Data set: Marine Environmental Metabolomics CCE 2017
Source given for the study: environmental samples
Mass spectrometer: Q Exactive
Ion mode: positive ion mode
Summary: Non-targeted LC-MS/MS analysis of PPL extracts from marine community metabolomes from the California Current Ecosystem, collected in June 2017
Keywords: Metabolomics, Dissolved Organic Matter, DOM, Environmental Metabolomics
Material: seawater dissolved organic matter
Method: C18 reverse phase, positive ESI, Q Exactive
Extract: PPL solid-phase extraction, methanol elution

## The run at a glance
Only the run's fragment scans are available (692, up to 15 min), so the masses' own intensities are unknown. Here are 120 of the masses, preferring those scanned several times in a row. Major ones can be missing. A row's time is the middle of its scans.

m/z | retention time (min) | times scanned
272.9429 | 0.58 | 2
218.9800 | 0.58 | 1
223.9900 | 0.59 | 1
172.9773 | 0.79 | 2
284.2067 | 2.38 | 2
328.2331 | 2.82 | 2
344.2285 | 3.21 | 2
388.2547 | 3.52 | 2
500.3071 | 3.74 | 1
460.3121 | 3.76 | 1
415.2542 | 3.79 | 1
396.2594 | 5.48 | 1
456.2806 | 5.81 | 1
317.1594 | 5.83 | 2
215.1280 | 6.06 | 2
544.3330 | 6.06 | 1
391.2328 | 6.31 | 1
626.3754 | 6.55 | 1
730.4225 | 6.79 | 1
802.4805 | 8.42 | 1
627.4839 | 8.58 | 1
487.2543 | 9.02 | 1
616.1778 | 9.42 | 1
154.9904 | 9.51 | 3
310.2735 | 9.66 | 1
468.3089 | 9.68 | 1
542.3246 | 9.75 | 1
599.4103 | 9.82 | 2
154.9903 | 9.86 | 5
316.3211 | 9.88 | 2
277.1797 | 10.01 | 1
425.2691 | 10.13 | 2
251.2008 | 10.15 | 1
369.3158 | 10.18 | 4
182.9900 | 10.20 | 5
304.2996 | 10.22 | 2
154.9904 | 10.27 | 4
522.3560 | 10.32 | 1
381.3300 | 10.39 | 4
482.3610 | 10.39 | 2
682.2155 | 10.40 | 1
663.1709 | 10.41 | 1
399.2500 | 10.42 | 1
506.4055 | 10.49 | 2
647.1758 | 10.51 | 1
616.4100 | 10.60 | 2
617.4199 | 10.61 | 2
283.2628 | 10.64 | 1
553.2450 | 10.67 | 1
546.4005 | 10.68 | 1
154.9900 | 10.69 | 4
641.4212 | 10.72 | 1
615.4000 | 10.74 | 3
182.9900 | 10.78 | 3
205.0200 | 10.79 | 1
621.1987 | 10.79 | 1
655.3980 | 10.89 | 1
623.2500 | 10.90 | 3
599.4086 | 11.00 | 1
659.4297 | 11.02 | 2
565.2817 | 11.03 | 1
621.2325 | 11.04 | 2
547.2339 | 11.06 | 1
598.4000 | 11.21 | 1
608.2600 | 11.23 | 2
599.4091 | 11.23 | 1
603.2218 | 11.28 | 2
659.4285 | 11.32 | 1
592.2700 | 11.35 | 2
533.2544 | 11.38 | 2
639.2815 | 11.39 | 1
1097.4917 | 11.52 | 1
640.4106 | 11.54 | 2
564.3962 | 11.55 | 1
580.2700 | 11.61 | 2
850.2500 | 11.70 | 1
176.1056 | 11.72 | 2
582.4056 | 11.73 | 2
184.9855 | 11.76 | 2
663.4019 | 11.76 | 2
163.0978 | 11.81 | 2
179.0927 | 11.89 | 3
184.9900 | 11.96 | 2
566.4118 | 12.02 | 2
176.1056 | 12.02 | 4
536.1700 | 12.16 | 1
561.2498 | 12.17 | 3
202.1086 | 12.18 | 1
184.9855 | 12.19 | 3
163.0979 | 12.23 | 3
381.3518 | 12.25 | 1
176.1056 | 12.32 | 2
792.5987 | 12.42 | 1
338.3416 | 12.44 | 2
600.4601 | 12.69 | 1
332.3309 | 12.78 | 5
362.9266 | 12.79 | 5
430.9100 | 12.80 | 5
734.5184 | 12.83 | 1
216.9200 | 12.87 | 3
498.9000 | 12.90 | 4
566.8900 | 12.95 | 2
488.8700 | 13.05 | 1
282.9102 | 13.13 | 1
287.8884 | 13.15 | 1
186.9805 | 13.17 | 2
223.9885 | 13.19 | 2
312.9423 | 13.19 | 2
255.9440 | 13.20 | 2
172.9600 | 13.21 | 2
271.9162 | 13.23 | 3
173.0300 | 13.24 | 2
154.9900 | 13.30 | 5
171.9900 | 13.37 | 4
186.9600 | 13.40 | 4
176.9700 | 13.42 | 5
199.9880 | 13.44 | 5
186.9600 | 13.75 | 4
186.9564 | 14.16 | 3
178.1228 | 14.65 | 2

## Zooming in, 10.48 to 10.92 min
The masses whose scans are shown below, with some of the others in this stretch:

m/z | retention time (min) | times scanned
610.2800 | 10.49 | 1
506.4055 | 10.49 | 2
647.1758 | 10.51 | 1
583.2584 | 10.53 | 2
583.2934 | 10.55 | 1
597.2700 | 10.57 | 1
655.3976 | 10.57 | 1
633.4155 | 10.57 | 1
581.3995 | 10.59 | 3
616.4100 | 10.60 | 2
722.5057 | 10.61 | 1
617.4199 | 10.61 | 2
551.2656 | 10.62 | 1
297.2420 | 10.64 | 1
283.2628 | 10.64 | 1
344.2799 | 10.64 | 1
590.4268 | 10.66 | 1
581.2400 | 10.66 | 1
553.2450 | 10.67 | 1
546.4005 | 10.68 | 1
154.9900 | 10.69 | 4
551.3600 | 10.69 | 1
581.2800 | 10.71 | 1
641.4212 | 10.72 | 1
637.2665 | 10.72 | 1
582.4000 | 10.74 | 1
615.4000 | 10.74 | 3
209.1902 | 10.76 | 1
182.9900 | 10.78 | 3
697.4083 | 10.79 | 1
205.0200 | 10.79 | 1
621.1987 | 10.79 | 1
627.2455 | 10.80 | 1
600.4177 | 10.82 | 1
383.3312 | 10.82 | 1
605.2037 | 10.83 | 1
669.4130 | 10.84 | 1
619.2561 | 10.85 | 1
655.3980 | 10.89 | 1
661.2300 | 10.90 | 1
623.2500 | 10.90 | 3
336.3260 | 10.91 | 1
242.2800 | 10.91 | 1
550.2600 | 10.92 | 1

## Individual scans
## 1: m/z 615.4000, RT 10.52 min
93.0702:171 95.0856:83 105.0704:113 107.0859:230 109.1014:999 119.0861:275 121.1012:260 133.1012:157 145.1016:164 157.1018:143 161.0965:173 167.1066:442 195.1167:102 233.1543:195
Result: By mass alone: 157.1018 C12H13+, 145.1016 C11H13+, 133.1012 C10H13+, 121.1012 C9H13+, 119.0861 C9H11+, 109.1014 C8H13+, 107.0859 C8H11+, 105.0704 C8H9+, 95.0856 C7H11+, 93.0702 C7H9+. Tentative formulas, best first: C31H61NaO8P+ 0.23; C35H55N2O7+ 0.20.

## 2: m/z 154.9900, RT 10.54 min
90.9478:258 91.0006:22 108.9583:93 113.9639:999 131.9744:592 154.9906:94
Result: Likely inorganic or metal-containing ion. Confidence 0.80.

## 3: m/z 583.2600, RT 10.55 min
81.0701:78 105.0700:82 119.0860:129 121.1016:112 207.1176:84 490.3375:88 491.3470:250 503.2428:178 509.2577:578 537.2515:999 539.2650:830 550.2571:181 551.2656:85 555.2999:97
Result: By mass alone: 121.1016 C9H13+, 119.0860 C9H11+, 105.0700 C8H9+, 81.0701 C6H9+.

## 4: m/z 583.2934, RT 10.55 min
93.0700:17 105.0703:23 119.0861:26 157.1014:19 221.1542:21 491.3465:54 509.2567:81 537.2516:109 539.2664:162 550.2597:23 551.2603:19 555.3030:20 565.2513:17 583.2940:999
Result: Likely formula C34H38N4O5 ([M+H]+, ion C34H39N4O5+). Confidence 0.84. Likely class: Tetrapyrroles and derivatives. This scan alone may not settle the call.
Peak assignments: 583.2940 = precursor; 550.2597 = C33H34N4O4+•; 539.2664 = C32H35N4O4+ (C2H4O lost); 221.1542 = C14H21O2+; 157.1014 = C12H13+; 119.0861 = C9H11+; 105.0703 = C8H9+; 93.0700 = C7H9+
Structure candidates for C34H38N4O5 [M+H]+, most likely first: COC(=O)CCC1=C(C)c2cc3cc(C)c(cc4[nH]c(cc5nc(cc1n2)C(CCC(=O)OC)=C5C)c(C)c4C(C)O)[nH]3, p=0.33; COC(=O)CCC1=C(C)c2cc3[nH]c(cc3C)cc3[nH]c(cc4nc(cc1n2)C(CCC(=O)OC)=C4C)c(C(C)O)c3C, p=0.12; something else, p=0.55

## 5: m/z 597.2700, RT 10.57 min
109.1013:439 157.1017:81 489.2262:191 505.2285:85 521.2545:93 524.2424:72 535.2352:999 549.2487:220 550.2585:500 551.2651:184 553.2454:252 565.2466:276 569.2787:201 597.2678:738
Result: Losses from the precursor: CH2O2 to 551.2651. By mass alone: 157.1017 C12H13+, 109.1013 C8H13+.

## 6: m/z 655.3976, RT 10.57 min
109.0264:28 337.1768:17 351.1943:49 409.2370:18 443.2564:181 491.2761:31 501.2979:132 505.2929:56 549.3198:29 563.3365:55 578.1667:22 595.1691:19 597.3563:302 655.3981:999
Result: Likely formula C40H56O6 ([M+Na]+, ion C40H56NaO6+). Confidence 0.84.
Peak assignments: 655.3981 = precursor; 505.2929 = C30H42NaO5+; 501.2979 = C31H42NaO4+; 491.2761 = C29H40NaO5+; 443.2564 = C28H36NaO3+; 409.2370 = C26H33O4+; 351.1943 = C21H28NaO3+; 337.1768 = C20H26NaO3+; 109.0264 = C4H6NaO2+

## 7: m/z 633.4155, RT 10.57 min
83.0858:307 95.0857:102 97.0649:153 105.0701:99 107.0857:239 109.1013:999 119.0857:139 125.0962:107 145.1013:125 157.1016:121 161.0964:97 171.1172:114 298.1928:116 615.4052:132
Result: Elutes with scan 6, and the two masses fit one molecule, C40H56O6, as [M+Na]+ there and [M+H]+ here. [M+H]+ of C40H56O6; a weak lead is 19'-Hydroxyfucoxanthinol, CC(C=CC=C(C=C=C1C(C)(C)CC(O)CC1(C)O)CO)=CC=CC=C(C)C=CC=C(C)C(=O)CC12OC1(C)CC(O)CC2(C)C or something close to it. Confidence 0.50. Likely class: Prenol lipids.
Peak assignments: 615.4052 = C40H55O5+ (H2O lost); 298.1928 = C20H26O2+•; 171.1172 = C13H15+; 161.0964 = C11H13O+; 157.1016 = C12H13+; 145.1013 = C11H13+; 125.0962 = C8H13O+; 119.0857 = C9H11+; 109.1013 = C8H13+; 107.0857 = C8H11+; 105.0701 = C8H9+; 97.0649 = C6H9O+; 95.0857 = C7H11+; 83.0858 = C6H11+

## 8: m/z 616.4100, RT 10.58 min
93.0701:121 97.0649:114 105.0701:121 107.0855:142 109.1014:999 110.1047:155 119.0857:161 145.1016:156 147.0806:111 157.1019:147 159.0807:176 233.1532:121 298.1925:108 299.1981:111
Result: Ion formula probably C40H55O5+. What was isolated is the M+1 isotope of that ion. Confidence 0.71.

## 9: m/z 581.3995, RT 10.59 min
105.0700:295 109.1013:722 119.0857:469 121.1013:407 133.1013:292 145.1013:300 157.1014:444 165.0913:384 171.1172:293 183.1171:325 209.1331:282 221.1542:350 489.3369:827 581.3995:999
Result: Likely formula C40H52O3 ([M+H]+, ion C40H53O3+). Confidence 0.80.
Peak assignments: 581.3995 = precursor; 489.3369 = C33H45O3+ (C7H8 lost); 221.1542 = C14H21O2+; 209.1331 = C16H17+; 183.1171 = C14H15+; 171.1172 = C13H15+; 165.0913 = C10H13O2+; 157.1014 = C12H13+; 145.1013 = C11H13+; 133.1013 = C10H13+; 121.1013 = C9H13+; 119.0857 = C9H11+; 109.1013 = C8H13+; 105.0700 = C8H9+

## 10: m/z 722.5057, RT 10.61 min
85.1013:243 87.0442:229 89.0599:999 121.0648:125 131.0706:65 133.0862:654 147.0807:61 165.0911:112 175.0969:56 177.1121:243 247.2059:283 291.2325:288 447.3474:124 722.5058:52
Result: [M+NH4]+ of C37H68O12; a weak lead is CCCCCCCCCc1ccc(OCCOCCOCCOCCOCCOCCOCCOCCOCCOCCOCCO)cc1 or something close to it. Confidence 0.52. Likely class: Phenol ethers.
Peak assignments: 722.5058 = precursor; 291.2325 = C19H31O2+; 247.2059 = C17H27O+; 177.1121 = C8H17O4+; 175.0969 = C8H15O4+; 165.0911 = C10H13O2+; 147.0807 = C10H11O+; 133.0862 = C6H13O3+; 131.0706 = C6H11O3+; 121.0648 = C8H9O+; 89.0599 = C4H9O2+; 87.0442 = C4H7O2+; 85.1013 = C6H13+
Structure candidates for C37H68O12 [M+NH4]+, most likely first: CCCCCCCCCc1ccc(OCCOCCOCCOCCOCCOCCOCCOCCOCCOCCOCCO)cc1, p=0.37; CCCCCCC(C)(C)c1ccc(OCCOCCOCCOCCOCCOCCOCCOCCOCCOCCOCCO)cc1, p=0.11; CCC(C)CCC(CC)c1ccc(OCCOCCOCCOCCOCCOCCOCCOCCOCCOCCOCCO)cc1, p=0.06; something else, p=0.46

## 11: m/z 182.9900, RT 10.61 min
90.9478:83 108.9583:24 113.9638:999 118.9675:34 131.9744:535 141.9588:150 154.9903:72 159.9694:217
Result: Likely inorganic or metal-containing ion. Confidence 0.80.

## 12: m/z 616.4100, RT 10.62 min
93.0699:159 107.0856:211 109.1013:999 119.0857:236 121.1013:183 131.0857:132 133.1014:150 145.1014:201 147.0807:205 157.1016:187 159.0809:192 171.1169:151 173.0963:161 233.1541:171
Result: Ion formula probably C40H55O5+. What was isolated is the M+1 isotope of that ion. Confidence 0.64.

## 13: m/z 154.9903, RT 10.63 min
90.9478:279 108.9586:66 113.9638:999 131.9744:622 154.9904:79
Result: Likely inorganic or metal-containing ion. Confidence 0.80.

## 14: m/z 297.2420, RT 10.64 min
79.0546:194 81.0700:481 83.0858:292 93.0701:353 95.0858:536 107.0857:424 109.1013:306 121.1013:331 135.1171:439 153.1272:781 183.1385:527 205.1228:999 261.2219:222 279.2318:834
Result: Composition C18H33O3+; not identified further. Confidence 1.00. Likely class: Fatty Acyls.
Peak assignments: 279.2318 = C18H31O2+ (H2O lost); 261.2219 = C18H29O+ (2 H2O lost); 183.1385 = C11H19O2+; 153.1272 = C10H17O+; 135.1171 = C10H15+; 121.1013 = C9H13+; 109.1013 = C8H13+; 107.0857 = C8H11+; 95.0858 = C7H11+; 93.0701 = C7H9+; 83.0858 = C6H11+; 81.0700 = C6H9+; 79.0546 = C6H7+

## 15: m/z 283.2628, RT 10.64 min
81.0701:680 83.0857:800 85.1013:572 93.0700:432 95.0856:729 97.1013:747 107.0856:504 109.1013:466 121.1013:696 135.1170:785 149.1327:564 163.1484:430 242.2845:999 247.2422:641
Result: Likely formula C18H34O2 ([M+H]+, ion C18H35O2+). Confidence 0.75.
Peak assignments: 247.2422 = C18H31+ (2 H2O lost); 149.1327 = C11H17+; 135.1170 = C10H15+; 121.1013 = C9H13+; 109.1013 = C8H13+; 107.0856 = C8H11+; 97.1013 = C7H13+; 95.0856 = C7H11+; 93.0700 = C7H9+; 85.1013 = C6H13+; 83.0857 = C6H11+; 81.0701 = C6H9+

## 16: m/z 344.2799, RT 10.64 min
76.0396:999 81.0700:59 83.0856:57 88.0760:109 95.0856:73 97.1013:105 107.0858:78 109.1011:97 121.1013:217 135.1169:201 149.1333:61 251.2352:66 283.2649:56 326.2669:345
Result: Composition C19H38NO4+; not identified further. Confidence 1.00. Likely class: Carboxylic acids and derivatives.
Peak assignments: 149.1333 = C11H17+; 135.1169 = C10H15+; 121.1013 = C9H13+; 109.1011 = C8H13+; 107.0858 = C8H11+; 97.1013 = C7H13+; 95.0856 = C7H11+; 88.0760 = C4H10NO+; 83.0856 = C6H11+; 81.0700 = C6H9+; 76.0396 = C2H6NO2+

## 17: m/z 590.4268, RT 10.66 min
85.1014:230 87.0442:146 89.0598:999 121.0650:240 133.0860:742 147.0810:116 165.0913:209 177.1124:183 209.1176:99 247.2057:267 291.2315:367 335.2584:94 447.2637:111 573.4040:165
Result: [M+NH4]+ of C31H56O9; a weak lead is CCCCCCCCCc1ccc(OCCOCCOCCOCCOCCOCCOCCOCCO)cc1 or something close to it. Confidence 0.52. Likely class: Phenol ethers.
Peak assignments: 291.2315 = C19H31O2+; 247.2057 = C17H27O+; 209.1176 = C12H17O3+; 165.0913 = C10H13O2+; 147.0810 = C10H11O+; 121.0650 = C8H9O+; 87.0442 = C4H7O2+; 85.1014 = C6H13+
Structure candidates for C31H56O9 [M+NH4]+, most likely first: CCCCCCCCCc1ccc(OCCOCCOCCOCCOCCOCCOCCOCCO)cc1, p=0.30; CCCCCCC(C)(C)c1ccc(OCCOCCOCCOCCOCCOCCOCCOCCO)cc1, p=0.20; something else, p=0.50

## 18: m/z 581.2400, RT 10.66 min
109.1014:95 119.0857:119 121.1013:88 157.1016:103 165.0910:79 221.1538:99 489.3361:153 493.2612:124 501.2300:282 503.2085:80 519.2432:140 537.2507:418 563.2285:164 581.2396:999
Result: Losses from the precursor: H2O to 563.2285, CO2 to 537.2507. By mass alone: 157.1016 C12H13+, 121.1013 C9H13+, 119.0857 C9H11+, 109.1014 C8H13+. Tentative formulas, best first: C20H41N2O17+ 0.41; C33H33N4O6+ 0.25.

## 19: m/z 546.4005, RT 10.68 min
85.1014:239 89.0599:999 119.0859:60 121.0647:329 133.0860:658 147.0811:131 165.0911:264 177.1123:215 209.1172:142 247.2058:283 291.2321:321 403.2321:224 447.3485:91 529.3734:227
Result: [M+NH4]+ of C29H52O8; a weak lead is CCCCCCCCCc1ccc(OCCOCCOCCOCCOCCOCCOCCO)cc1 or something close to it. Confidence 0.52. Likely class: Benzene and substituted derivatives.
Peak assignments: 529.3734 = C29H53O8+ (NH3 lost); 447.3485 = C28H47O4+; 403.2321 = C20H35O8+; 291.2321 = C19H31O2+; 247.2058 = C17H27O+; 209.1172 = C12H17O3+; 165.0911 = C10H13O2+; 147.0811 = C10H11O+; 121.0647 = C8H9O+; 119.0859 = C9H11+; 85.1014 = C6H13+
Structure candidates for C29H52O8 [M+NH4]+, most likely first: CCCCCCCCCc1ccc(OCCOCCOCCOCCOCCOCCOCCO)cc1, p=0.22; CCCCCCC(C)(C)c1ccc(OCCOCCOCCOCCOCCOCCOCCO)cc1, p=0.18; something else, p=0.60

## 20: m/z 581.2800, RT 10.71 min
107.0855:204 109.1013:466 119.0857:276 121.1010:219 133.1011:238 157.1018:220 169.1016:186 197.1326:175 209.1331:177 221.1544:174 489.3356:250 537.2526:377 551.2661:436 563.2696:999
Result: Losses from the precursor: H2O to 563.2696. By mass alone: 169.1016 C13H13+, 157.1018 C12H13+, 133.1011 C10H13+, 121.1010 C9H13+, 119.0857 C9H11+, 109.1013 C8H13+, 107.0855 C8H11+.

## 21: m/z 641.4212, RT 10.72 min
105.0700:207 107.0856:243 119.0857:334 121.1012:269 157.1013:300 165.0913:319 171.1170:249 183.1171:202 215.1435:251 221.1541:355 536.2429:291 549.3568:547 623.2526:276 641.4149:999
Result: By mass alone: 171.1170 C13H15+, 165.0913 C10H13O2+, 157.1013 C12H13+, 121.1012 C9H13+, 119.0857 C9H11+, 107.0856 C8H11+, 105.0700 C8H9+. Tentative formulas, best first: C42H57O5+ 0.47.

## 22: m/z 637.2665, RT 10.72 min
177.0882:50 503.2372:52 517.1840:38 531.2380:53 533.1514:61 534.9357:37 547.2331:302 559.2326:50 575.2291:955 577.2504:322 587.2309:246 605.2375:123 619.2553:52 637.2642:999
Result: Ion formula probably C36H37N4O7+. The call may need more than this one scan. Confidence 0.69.
Peak assignments: 637.2642 = precursor; 619.2553 = C36H35N4O6+ (H2O lost); 587.2309 = C35H31N4O5+; 575.2291 = C34H31N4O5+ (C2H6O2 lost); 547.2331 = C33H31N4O4+ (C3H6O3 lost)

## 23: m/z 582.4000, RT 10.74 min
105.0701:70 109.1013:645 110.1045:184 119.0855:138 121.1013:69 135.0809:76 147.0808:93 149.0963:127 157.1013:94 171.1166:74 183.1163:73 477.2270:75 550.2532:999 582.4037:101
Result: By mass alone: 171.1166 C13H15+, 157.1013 C12H13+, 149.0963 C10H13O+, 135.0809 C9H11O+, 121.1013 C9H13+, 119.0855 C9H11+, 109.1013 C8H13+, 105.0701 C8H9+.

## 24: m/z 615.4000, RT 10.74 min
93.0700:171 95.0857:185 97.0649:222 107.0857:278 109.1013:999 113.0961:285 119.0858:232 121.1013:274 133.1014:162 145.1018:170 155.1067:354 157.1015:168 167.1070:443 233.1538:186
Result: By mass alone: 167.1070 C10H15O2+, 157.1015 C12H13+, 155.1067 C9H15O2+, 145.1018 C11H13+, 133.1014 C10H13+, 121.1013 C9H13+, 119.0858 C9H11+, 113.0961 C7H13O+, 109.1013 C8H13+, 107.0857 C8H11+, 97.0649 C6H9O+, 95.0857 C7H11+, 93.0700 C7H9+. Tentative formulas, best first: C35H55N2O7+ 0.18; C31H61NaO8P+ 0.15.

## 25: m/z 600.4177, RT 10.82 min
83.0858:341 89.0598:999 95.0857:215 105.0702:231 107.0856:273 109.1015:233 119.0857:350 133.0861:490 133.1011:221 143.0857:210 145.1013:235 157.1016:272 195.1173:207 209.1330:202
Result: By mass alone: 157.1016 C12H13+, 145.1013 C11H13+, 143.0857 C11H11+, 133.1011 C10H13+, 133.0861 C6H13O3+, 119.0857 C9H11+, 109.1015 C8H13+, 107.0856 C8H11+, 105.0702 C8H9+, 95.0857 C7H11+, 89.0598 C4H9O2+, 83.0858 C6H11+. Commonly read as 133.0861 (polyethylene glycol unit), 89.0598 (polyethylene glycol unit), though other structures fit.

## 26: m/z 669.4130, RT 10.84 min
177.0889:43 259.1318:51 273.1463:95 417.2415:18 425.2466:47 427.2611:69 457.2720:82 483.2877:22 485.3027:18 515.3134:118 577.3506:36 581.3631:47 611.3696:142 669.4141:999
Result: Likely formula C41H58O6 ([M+Na]+, ion C41H58NaO6+). Confidence 0.92. Likely class: Prenol lipids.
Peak assignments: 669.4141 = precursor; 611.3696 = C38H52NaO5+ (C3H6O lost); 581.3631 = C39H49O4+; 577.3506 = C34H50NaO6+ (C7H8 lost); 515.3134 = C32H44NaO4+; 485.3027 = C31H42NaO3+; 483.2877 = C31H40NaO3+; 457.2720 = C29H38NaO3+; 427.2611 = C28H36NaO2+; 273.1463 = C15H22NaO3+; 177.0889 = C9H14NaO2+

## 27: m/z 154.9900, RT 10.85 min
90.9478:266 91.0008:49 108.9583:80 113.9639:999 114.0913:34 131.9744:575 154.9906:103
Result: Likely inorganic or metal-containing ion. Confidence 0.80.

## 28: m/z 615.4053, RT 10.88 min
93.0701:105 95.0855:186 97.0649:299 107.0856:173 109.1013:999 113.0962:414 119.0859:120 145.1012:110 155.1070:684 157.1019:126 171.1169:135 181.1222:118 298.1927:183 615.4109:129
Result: Likely formula C40H54O5 ([M+H]+, ion C40H55O5+). Confidence 0.79.
Peak assignments: 615.4109 = precursor; 298.1927 = C20H26O2+•; 181.1222 = C11H17O2+; 171.1169 = C13H15+; 157.1019 = C12H13+; 155.1070 = C9H15O2+; 145.1012 = C11H13+; 119.0859 = C9H11+; 113.0962 = C7H13O+; 109.1013 = C8H13+; 107.0856 = C8H11+; 97.0649 = C6H9O+; 95.0855 = C7H11+; 93.0701 = C7H9+

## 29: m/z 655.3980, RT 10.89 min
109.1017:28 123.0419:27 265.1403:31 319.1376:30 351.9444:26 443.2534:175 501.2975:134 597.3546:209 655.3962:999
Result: Likely formula C40H56O6 ([M+Na]+, ion C40H56NaO6+). Confidence 0.95. Likely class: Prenol lipids.
Peak assignments: 655.3962 = precursor; 597.3546 = C37H50NaO5+ (C3H6O lost); 501.2975 = C31H42NaO4+; 265.1403 = C13H22NaO4+; 123.0419 = C5H8NaO2+; 109.1017 = C8H13+

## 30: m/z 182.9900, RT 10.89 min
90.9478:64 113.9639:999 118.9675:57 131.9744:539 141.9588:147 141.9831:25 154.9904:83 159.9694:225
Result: Likely inorganic or metal-containing ion. Confidence 0.80.

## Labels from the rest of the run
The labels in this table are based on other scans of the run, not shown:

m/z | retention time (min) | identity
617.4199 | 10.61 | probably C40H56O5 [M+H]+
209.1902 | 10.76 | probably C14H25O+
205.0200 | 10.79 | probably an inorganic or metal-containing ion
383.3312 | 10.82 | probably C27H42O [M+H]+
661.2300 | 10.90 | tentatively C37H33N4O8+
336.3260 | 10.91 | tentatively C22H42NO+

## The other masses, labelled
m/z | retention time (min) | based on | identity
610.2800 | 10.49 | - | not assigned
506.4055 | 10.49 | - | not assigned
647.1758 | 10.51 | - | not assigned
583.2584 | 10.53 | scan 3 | not assigned
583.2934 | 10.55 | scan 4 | probably C34H38N4O5 [M+H]+
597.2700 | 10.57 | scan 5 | not assigned
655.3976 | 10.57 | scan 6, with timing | probably [M+Na]+ of the molecule that gives 633.4155 (tentatively 19'-Hydroxyfucoxanthinol or an isomer)
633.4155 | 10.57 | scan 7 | tentatively 19'-Hydroxyfucoxanthinol or an isomer, C40H56O6 [M+H]+
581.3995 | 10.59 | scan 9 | probably C40H52O3 [M+H]+
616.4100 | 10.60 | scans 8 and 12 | perhaps an isotope peak of C40H55O5+
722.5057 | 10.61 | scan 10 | tentatively CCCCCCCCCc1ccc(OCCOCCOCCOCCOCCOCCOCCOCCOCCOCCOCCO)cc1 or an isomer, C37H68O12 [M+NH4]+, usually a lab contaminant
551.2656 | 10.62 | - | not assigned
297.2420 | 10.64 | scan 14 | C18H33O3+
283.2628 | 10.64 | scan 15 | probably C18H34O2 [M+H]+
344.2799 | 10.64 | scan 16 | C19H38NO4+
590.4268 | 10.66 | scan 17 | tentatively CCCCCCCCCc1ccc(OCCOCCOCCOCCOCCOCCOCCOCCO)cc1 or an isomer, C31H56O9 [M+NH4]+, usually a lab contaminant
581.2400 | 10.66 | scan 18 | not assigned
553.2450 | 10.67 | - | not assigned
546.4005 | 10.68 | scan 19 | tentatively CCCCCCCCCc1ccc(OCCOCCOCCOCCOCCOCCOCCO)cc1 or an isomer, C29H52O8 [M+NH4]+, usually a lab contaminant
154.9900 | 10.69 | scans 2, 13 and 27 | probably an inorganic or metal-containing ion
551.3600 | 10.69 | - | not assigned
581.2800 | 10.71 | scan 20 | not assigned
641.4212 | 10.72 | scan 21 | not assigned
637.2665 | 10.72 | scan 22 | tentatively C36H37N4O7+
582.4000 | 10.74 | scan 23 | not assigned
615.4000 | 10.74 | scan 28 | probably C40H54O5 [M+H]+
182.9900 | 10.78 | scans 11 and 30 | probably an inorganic or metal-containing ion
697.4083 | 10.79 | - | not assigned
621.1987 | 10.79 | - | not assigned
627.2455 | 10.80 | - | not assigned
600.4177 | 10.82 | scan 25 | not assigned
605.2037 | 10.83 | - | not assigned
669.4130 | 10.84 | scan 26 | probably C41H58O6 [M+Na]+
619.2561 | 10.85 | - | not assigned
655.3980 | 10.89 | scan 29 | probably C40H56O6 [M+Na]+
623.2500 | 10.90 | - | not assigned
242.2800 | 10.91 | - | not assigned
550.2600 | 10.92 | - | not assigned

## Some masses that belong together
- At 10.57 min, 2 masses probably come from one molecule, tentatively 19'-Hydroxyfucoxanthinol or an isomer (C40H56O6): 633.4155 [M+H]+ and 655.3976 [M+Na]+.